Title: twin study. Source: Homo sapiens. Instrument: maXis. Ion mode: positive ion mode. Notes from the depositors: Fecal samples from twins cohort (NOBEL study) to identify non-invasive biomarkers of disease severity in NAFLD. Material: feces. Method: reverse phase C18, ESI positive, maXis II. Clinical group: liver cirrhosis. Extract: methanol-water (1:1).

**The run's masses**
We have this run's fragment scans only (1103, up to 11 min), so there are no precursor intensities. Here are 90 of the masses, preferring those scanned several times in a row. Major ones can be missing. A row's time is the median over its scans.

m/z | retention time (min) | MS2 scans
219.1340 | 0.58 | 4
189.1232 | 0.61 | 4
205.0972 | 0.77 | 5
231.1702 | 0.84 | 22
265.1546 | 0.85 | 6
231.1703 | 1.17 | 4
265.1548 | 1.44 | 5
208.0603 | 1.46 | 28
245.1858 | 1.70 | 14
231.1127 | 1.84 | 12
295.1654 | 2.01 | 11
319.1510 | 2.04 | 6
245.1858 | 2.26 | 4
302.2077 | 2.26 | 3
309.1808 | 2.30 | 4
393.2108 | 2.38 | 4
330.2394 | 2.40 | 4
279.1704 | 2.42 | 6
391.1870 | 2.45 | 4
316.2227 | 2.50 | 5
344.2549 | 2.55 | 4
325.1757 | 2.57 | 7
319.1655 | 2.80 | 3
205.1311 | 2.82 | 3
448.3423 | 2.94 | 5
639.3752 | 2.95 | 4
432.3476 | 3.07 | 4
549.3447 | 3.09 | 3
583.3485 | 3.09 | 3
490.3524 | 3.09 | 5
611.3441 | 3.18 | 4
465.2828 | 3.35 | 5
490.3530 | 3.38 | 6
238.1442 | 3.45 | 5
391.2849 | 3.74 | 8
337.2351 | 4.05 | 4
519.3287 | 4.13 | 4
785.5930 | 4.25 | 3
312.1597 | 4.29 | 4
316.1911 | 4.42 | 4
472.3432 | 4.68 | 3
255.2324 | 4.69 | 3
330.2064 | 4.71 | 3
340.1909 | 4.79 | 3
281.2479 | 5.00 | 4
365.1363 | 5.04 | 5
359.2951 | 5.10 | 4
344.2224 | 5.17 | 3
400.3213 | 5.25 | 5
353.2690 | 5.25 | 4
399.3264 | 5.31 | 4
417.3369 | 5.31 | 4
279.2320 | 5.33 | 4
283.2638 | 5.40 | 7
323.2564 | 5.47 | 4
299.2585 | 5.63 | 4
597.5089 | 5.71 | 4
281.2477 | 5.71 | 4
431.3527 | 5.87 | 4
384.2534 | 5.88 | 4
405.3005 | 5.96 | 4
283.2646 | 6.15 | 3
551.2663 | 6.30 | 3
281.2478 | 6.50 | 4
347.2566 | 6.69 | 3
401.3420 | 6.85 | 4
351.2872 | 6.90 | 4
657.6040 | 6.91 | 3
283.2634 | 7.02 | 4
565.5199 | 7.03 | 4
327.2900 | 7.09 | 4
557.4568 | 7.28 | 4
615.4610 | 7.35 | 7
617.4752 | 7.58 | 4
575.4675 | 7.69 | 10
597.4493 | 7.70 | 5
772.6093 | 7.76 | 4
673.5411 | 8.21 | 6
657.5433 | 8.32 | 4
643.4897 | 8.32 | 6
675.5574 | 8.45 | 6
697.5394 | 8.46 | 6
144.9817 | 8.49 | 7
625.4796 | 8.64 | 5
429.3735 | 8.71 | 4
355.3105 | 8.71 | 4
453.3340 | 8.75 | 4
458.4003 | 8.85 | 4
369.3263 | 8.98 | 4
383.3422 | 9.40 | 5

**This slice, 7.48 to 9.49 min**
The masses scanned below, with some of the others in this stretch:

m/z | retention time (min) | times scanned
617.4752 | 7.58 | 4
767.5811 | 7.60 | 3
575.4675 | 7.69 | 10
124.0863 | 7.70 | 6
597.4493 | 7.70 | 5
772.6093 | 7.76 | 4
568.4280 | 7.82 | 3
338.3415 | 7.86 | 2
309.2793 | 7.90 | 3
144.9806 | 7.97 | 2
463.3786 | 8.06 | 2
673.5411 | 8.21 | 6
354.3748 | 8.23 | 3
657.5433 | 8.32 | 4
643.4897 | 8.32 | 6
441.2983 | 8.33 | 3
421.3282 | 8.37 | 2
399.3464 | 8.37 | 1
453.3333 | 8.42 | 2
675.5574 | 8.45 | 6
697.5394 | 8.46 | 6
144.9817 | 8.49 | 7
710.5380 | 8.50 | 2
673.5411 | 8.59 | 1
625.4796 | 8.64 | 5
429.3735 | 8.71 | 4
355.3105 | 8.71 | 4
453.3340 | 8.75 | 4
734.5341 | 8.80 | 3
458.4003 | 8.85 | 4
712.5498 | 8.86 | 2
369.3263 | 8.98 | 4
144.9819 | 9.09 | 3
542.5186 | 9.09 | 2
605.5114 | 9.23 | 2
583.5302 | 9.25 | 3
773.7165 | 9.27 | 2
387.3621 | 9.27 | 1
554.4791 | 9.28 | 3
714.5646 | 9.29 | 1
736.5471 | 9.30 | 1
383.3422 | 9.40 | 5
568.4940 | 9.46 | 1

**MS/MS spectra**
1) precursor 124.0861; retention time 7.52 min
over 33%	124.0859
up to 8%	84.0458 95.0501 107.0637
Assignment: Tentative composition C6H10N3+.

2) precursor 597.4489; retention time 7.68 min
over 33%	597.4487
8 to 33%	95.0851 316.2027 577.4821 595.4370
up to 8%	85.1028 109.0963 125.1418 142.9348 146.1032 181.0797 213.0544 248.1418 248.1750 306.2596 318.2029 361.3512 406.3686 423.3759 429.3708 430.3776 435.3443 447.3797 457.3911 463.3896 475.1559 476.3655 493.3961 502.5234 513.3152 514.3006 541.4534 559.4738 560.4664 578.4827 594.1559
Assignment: Tentative composition C38H61O5+. This scan alone may not settle the call.

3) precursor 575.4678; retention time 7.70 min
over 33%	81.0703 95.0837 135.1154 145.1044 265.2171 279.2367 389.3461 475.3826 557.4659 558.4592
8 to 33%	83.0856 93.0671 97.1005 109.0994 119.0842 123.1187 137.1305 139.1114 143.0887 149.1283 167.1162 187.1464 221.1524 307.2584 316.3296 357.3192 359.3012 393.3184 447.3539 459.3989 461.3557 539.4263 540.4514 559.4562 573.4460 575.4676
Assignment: The ion is C36H63O5+. This scan alone may not settle the call.

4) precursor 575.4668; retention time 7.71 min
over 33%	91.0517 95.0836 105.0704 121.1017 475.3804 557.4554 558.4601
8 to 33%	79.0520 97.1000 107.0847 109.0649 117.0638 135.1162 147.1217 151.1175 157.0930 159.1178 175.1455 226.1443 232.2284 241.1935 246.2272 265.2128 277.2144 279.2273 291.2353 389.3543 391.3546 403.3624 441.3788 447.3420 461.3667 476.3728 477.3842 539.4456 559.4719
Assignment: The ion is C36H63O5+.

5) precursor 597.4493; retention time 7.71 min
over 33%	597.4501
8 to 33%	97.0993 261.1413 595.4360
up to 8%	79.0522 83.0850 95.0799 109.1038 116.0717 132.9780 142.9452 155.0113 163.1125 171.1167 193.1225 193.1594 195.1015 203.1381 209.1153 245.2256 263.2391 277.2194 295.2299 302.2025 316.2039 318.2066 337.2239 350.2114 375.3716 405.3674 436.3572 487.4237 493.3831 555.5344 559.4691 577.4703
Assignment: Tentative composition C38H61O5+. This scan alone may not settle the call.

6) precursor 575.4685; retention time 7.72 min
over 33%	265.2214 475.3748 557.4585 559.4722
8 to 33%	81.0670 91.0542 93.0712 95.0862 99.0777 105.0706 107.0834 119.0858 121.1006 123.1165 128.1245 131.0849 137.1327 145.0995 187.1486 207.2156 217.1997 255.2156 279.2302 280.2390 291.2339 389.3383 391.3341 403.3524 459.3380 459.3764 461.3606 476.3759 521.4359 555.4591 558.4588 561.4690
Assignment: Tentative composition C36H63O5+.

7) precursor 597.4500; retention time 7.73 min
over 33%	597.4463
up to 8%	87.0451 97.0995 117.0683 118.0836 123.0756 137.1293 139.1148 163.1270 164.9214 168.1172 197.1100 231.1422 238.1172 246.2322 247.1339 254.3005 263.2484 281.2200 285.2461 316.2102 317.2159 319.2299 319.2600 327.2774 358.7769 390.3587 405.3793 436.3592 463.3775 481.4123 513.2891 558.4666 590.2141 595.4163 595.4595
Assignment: Tentative composition C38H61O5+. This scan alone may not settle the call.

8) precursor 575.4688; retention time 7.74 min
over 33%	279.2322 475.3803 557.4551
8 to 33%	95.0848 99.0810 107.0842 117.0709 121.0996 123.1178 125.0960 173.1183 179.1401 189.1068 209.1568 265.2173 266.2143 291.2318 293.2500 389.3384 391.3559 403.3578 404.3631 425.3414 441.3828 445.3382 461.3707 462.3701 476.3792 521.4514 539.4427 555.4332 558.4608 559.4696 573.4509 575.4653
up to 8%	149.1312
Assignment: Tentative composition C36H63O5+. Estimated probability 0.55.
Fragment ions:
575.4653 C36H63O5+ precursor
557.4551 C36H61O4+
539.4427 C36H59O3+
462.3701 C29H50O4+•
403.3578 C27H47O2+
391.3559 C26H47O2+
389.3384 C26H45O2+
291.2318 C19H31O2+
279.2322 C18H31O2+
149.1312 C11H17+
125.0960 C8H13O+
107.0842 C8H11+
99.0810 C6H11O+
95.0848 C7H11+

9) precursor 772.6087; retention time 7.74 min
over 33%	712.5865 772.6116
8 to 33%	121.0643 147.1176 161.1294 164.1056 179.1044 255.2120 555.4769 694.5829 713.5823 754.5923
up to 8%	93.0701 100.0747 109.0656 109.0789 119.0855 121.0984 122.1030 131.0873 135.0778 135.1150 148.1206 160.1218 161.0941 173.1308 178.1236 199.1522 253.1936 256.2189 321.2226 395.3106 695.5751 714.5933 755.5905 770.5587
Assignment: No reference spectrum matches. No formula scored well. Neutral losses: C2H4O2 to 712.5865. Small ions: 119.0855 C9H11+, 109.0656 C7H9O+, 93.0701 C7H9+.

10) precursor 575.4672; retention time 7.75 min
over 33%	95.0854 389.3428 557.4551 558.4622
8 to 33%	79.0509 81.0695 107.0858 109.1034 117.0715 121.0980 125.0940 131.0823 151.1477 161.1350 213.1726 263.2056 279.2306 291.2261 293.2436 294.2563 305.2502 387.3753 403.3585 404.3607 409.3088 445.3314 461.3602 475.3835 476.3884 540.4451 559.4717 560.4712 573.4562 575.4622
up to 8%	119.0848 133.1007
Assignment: Tentative composition C36H63O5+. Estimated probability 0.80.
Fragment ions:
558.4622 C36H62O4+•
557.4551 C36H61O4+
461.3602 C29H49O4+
445.3314 C28H45O4+
403.3585 C27H47O2+
389.3428 C26H45O2+
279.2306 C18H31O2+
151.1477 C11H19+
133.1007 C10H13+
119.0848 C9H11+
107.0858 C8H11+
95.0854 C7H11+
81.0695 C6H9+

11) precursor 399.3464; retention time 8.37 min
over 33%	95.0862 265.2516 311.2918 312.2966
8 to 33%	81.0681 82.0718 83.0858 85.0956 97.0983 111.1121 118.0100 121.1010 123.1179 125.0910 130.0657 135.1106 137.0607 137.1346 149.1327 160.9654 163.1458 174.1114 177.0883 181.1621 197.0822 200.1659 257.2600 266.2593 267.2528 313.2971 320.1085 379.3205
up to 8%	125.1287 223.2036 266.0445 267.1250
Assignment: The ion is C24H47O4+.

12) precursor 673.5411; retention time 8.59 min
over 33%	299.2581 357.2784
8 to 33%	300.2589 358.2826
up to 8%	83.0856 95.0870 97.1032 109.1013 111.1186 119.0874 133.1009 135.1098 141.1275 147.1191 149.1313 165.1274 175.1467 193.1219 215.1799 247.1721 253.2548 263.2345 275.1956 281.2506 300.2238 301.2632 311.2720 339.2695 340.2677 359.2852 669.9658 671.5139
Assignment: [M+H]+ of C42H72O6; a weak lead is CCCCCCCCC=CCCCCCCCC(=O)OC1CCC2(C)C(C1)CC(O)C1C2CC(O)C2(C)C(C(C)CCC(=O)O)CCC12 or something close to it. Estimated probability 0.58.
Fragment ions:
357.2784 C24H37O2+
339.2695 C24H35O+
299.2581 C18H35O3+
175.1467 C13H19+
141.1275 C9H17O+
109.1013 C8H13+

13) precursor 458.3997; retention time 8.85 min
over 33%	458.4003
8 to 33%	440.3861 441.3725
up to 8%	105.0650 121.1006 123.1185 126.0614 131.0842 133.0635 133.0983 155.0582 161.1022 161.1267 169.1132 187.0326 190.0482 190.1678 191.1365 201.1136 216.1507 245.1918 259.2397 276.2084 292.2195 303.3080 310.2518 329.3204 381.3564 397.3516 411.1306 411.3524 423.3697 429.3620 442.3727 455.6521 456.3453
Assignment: Tentative composition C30H52NO2+. Estimated probability 0.79.
Fragment ions:
458.4003 C30H52NO2+ precursor
441.3725 C30H49O2+
440.3861 C30H50NO+
329.3204 C24H41+
259.2397 C19H31+
201.1136 C13H15NO+•
133.0635 C9H9O+
131.0842 C10H11+
121.1006 C9H13+

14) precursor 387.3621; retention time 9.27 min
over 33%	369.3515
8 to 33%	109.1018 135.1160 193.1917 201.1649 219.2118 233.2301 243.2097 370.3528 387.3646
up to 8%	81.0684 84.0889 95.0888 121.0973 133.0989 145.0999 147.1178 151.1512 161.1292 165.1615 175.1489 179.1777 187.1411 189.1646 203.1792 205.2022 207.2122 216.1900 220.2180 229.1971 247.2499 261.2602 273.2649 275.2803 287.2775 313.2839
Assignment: Tentative composition C27H47O+. Another ion of the same compound would help confirm this. Estimated probability 0.77.
Fragment ions:
387.3646 C27H47O+ precursor
369.3515 C27H45+
243.2097 C18H27+
203.1792 C15H23+
145.0999 C11H13+
135.1160 C10H15+
109.1018 C8H13+

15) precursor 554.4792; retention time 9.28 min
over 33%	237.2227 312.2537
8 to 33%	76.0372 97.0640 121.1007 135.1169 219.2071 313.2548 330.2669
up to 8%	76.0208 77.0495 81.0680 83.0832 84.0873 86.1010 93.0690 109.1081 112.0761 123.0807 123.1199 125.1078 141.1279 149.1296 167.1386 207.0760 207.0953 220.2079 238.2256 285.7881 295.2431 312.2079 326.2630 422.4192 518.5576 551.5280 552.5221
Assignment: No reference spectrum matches. No formula scored well. Small ions: 135.1169 C10H15+, 121.1007 C9H13+.

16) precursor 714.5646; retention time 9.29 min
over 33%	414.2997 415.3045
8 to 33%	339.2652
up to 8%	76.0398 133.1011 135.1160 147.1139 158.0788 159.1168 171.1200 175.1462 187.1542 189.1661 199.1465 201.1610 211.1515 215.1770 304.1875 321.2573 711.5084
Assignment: C44H76NO6+; most likely C44H75NO6 as [M+H]+. No structure assigned. Estimated probability 0.89. Likely class: Steroids and steroid derivatives.
Fragment ions:
414.2997 C26H40NO3+
339.2652 C24H35O+
321.2573 C24H33+
133.1011 C10H13+
76.0398 C2H6NO2+
Structure candidates for C44H75NO6 [M+H]+, most likely first:
CCCCCCCCC=CCCCCCCCC(=O)OC1CCC2(C)C(CCC3C2CC(O)C2(C)C(C(C)CCC(=O)NCC(=O)O)CCC32)C1 (in silico) (0.14)
something else (0.86)

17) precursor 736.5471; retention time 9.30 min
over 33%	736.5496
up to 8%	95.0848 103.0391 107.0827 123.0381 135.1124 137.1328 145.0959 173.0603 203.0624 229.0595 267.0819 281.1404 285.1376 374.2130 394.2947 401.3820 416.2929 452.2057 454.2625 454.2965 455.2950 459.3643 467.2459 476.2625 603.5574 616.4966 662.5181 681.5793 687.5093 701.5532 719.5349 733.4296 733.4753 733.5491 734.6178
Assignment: Elutes with scan 16, and together they fit one molecule, C44H75NO6, as [M+H]+ there and [M+Na]+ here. That would make the ion C44H75NNaO6+.

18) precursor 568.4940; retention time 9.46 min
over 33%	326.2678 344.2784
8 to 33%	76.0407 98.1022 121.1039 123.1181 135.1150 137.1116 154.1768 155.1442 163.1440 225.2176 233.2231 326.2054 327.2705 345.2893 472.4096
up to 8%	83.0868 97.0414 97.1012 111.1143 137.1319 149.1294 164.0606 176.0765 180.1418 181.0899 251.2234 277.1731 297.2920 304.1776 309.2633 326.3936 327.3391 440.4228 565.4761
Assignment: C34H66NO5+; most likely C34H65NO5 as [M+H]+. No structure assigned. Estimated probability 0.89. Likely class: Carboxylic acids and derivatives. This scan alone may not settle the call.
Fragment ions:
440.4228 C31H54N+
344.2784 C19H38NO4+
326.2678 C19H36NO3+
137.1319 C10H17+
97.1012 C7H13+
Structure candidates for C34H65NO5 [M+H]+, most likely first:
CC(C)CCCCCCCCCCCC(=O)OC(CCCCCCCCCCCC(C)C)CC(=O)NCC(=O)O (0.46)
CCCCCCCCCCCCCCC(CC(=O)NCC(=O)O)OC(=O)CCCCCCCCCCCC(C)C (0.04)
something else (0.50)

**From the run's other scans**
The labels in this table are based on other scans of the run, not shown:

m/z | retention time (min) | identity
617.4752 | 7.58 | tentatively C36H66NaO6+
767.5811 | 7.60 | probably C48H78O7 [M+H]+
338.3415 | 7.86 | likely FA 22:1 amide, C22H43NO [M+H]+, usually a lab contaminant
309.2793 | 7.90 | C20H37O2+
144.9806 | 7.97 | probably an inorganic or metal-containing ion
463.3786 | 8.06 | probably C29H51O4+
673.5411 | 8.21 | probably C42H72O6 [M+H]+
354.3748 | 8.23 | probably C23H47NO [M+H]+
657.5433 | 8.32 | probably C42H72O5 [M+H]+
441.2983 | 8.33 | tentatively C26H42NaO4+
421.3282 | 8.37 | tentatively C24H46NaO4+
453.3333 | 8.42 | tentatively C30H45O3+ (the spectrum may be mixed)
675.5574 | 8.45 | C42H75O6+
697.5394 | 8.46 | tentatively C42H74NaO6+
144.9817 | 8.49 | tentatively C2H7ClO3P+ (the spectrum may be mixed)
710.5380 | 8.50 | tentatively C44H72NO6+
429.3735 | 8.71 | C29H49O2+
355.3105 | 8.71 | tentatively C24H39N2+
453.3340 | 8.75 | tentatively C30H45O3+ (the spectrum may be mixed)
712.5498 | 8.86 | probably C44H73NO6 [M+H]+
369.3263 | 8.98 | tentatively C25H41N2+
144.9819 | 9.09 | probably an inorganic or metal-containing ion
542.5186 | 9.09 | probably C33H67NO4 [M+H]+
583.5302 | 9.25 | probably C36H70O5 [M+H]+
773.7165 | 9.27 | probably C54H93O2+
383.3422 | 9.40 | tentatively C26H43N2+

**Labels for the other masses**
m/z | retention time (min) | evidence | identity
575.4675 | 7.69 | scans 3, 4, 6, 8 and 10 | probably C36H63O5+
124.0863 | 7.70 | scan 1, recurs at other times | tentatively C6H10N3+ (perhaps background, or a peak's tail)
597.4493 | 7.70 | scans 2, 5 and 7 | tentatively C38H61O5+
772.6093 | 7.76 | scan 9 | unlabelled
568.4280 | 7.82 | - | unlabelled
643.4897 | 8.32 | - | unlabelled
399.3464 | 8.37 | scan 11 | probably C24H47O4+
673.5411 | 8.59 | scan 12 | tentatively CCCCCCCCC=CCCCCCCCC(=O)OC1CCC2(C)C(C1)CC(O)C1C2CC(O)C2(C)C(C(C)CCC(=O)O)CCC12 or an isomer, C42H72O6 [M+H]+
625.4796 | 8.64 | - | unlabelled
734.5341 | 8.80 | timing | probably [M+Na]+ of the molecule that gives 712.5498 (C44H73NO6)
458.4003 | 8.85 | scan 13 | tentatively C30H52NO2+
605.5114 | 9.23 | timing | probably [M+Na]+ of the molecule that gives 583.5302 (C36H70O5)
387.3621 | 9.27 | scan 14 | tentatively C27H47O+
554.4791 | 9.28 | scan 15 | unlabelled
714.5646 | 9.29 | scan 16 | probably C44H75NO6 [M+H]+
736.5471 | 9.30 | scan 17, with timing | probably [M+Na]+ of the molecule that gives 714.5646 (C44H75NO6)
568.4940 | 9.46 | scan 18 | probably C34H65NO5 [M+H]+

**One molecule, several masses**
- At 8.86 min, 2 masses probably come from one molecule, C44H73NO6: 712.5498 [M+H]+ and 734.5341 [M+Na]+.
- At 9.25 min, 2 masses probably come from one molecule, C36H70O5: 583.5302 [M+H]+ and 605.5114 [M+Na]+.
- At 9.29 min, 2 masses probably come from one molecule, C44H75NO6: 714.5646 [M+H]+ and 736.5471 [M+Na]+.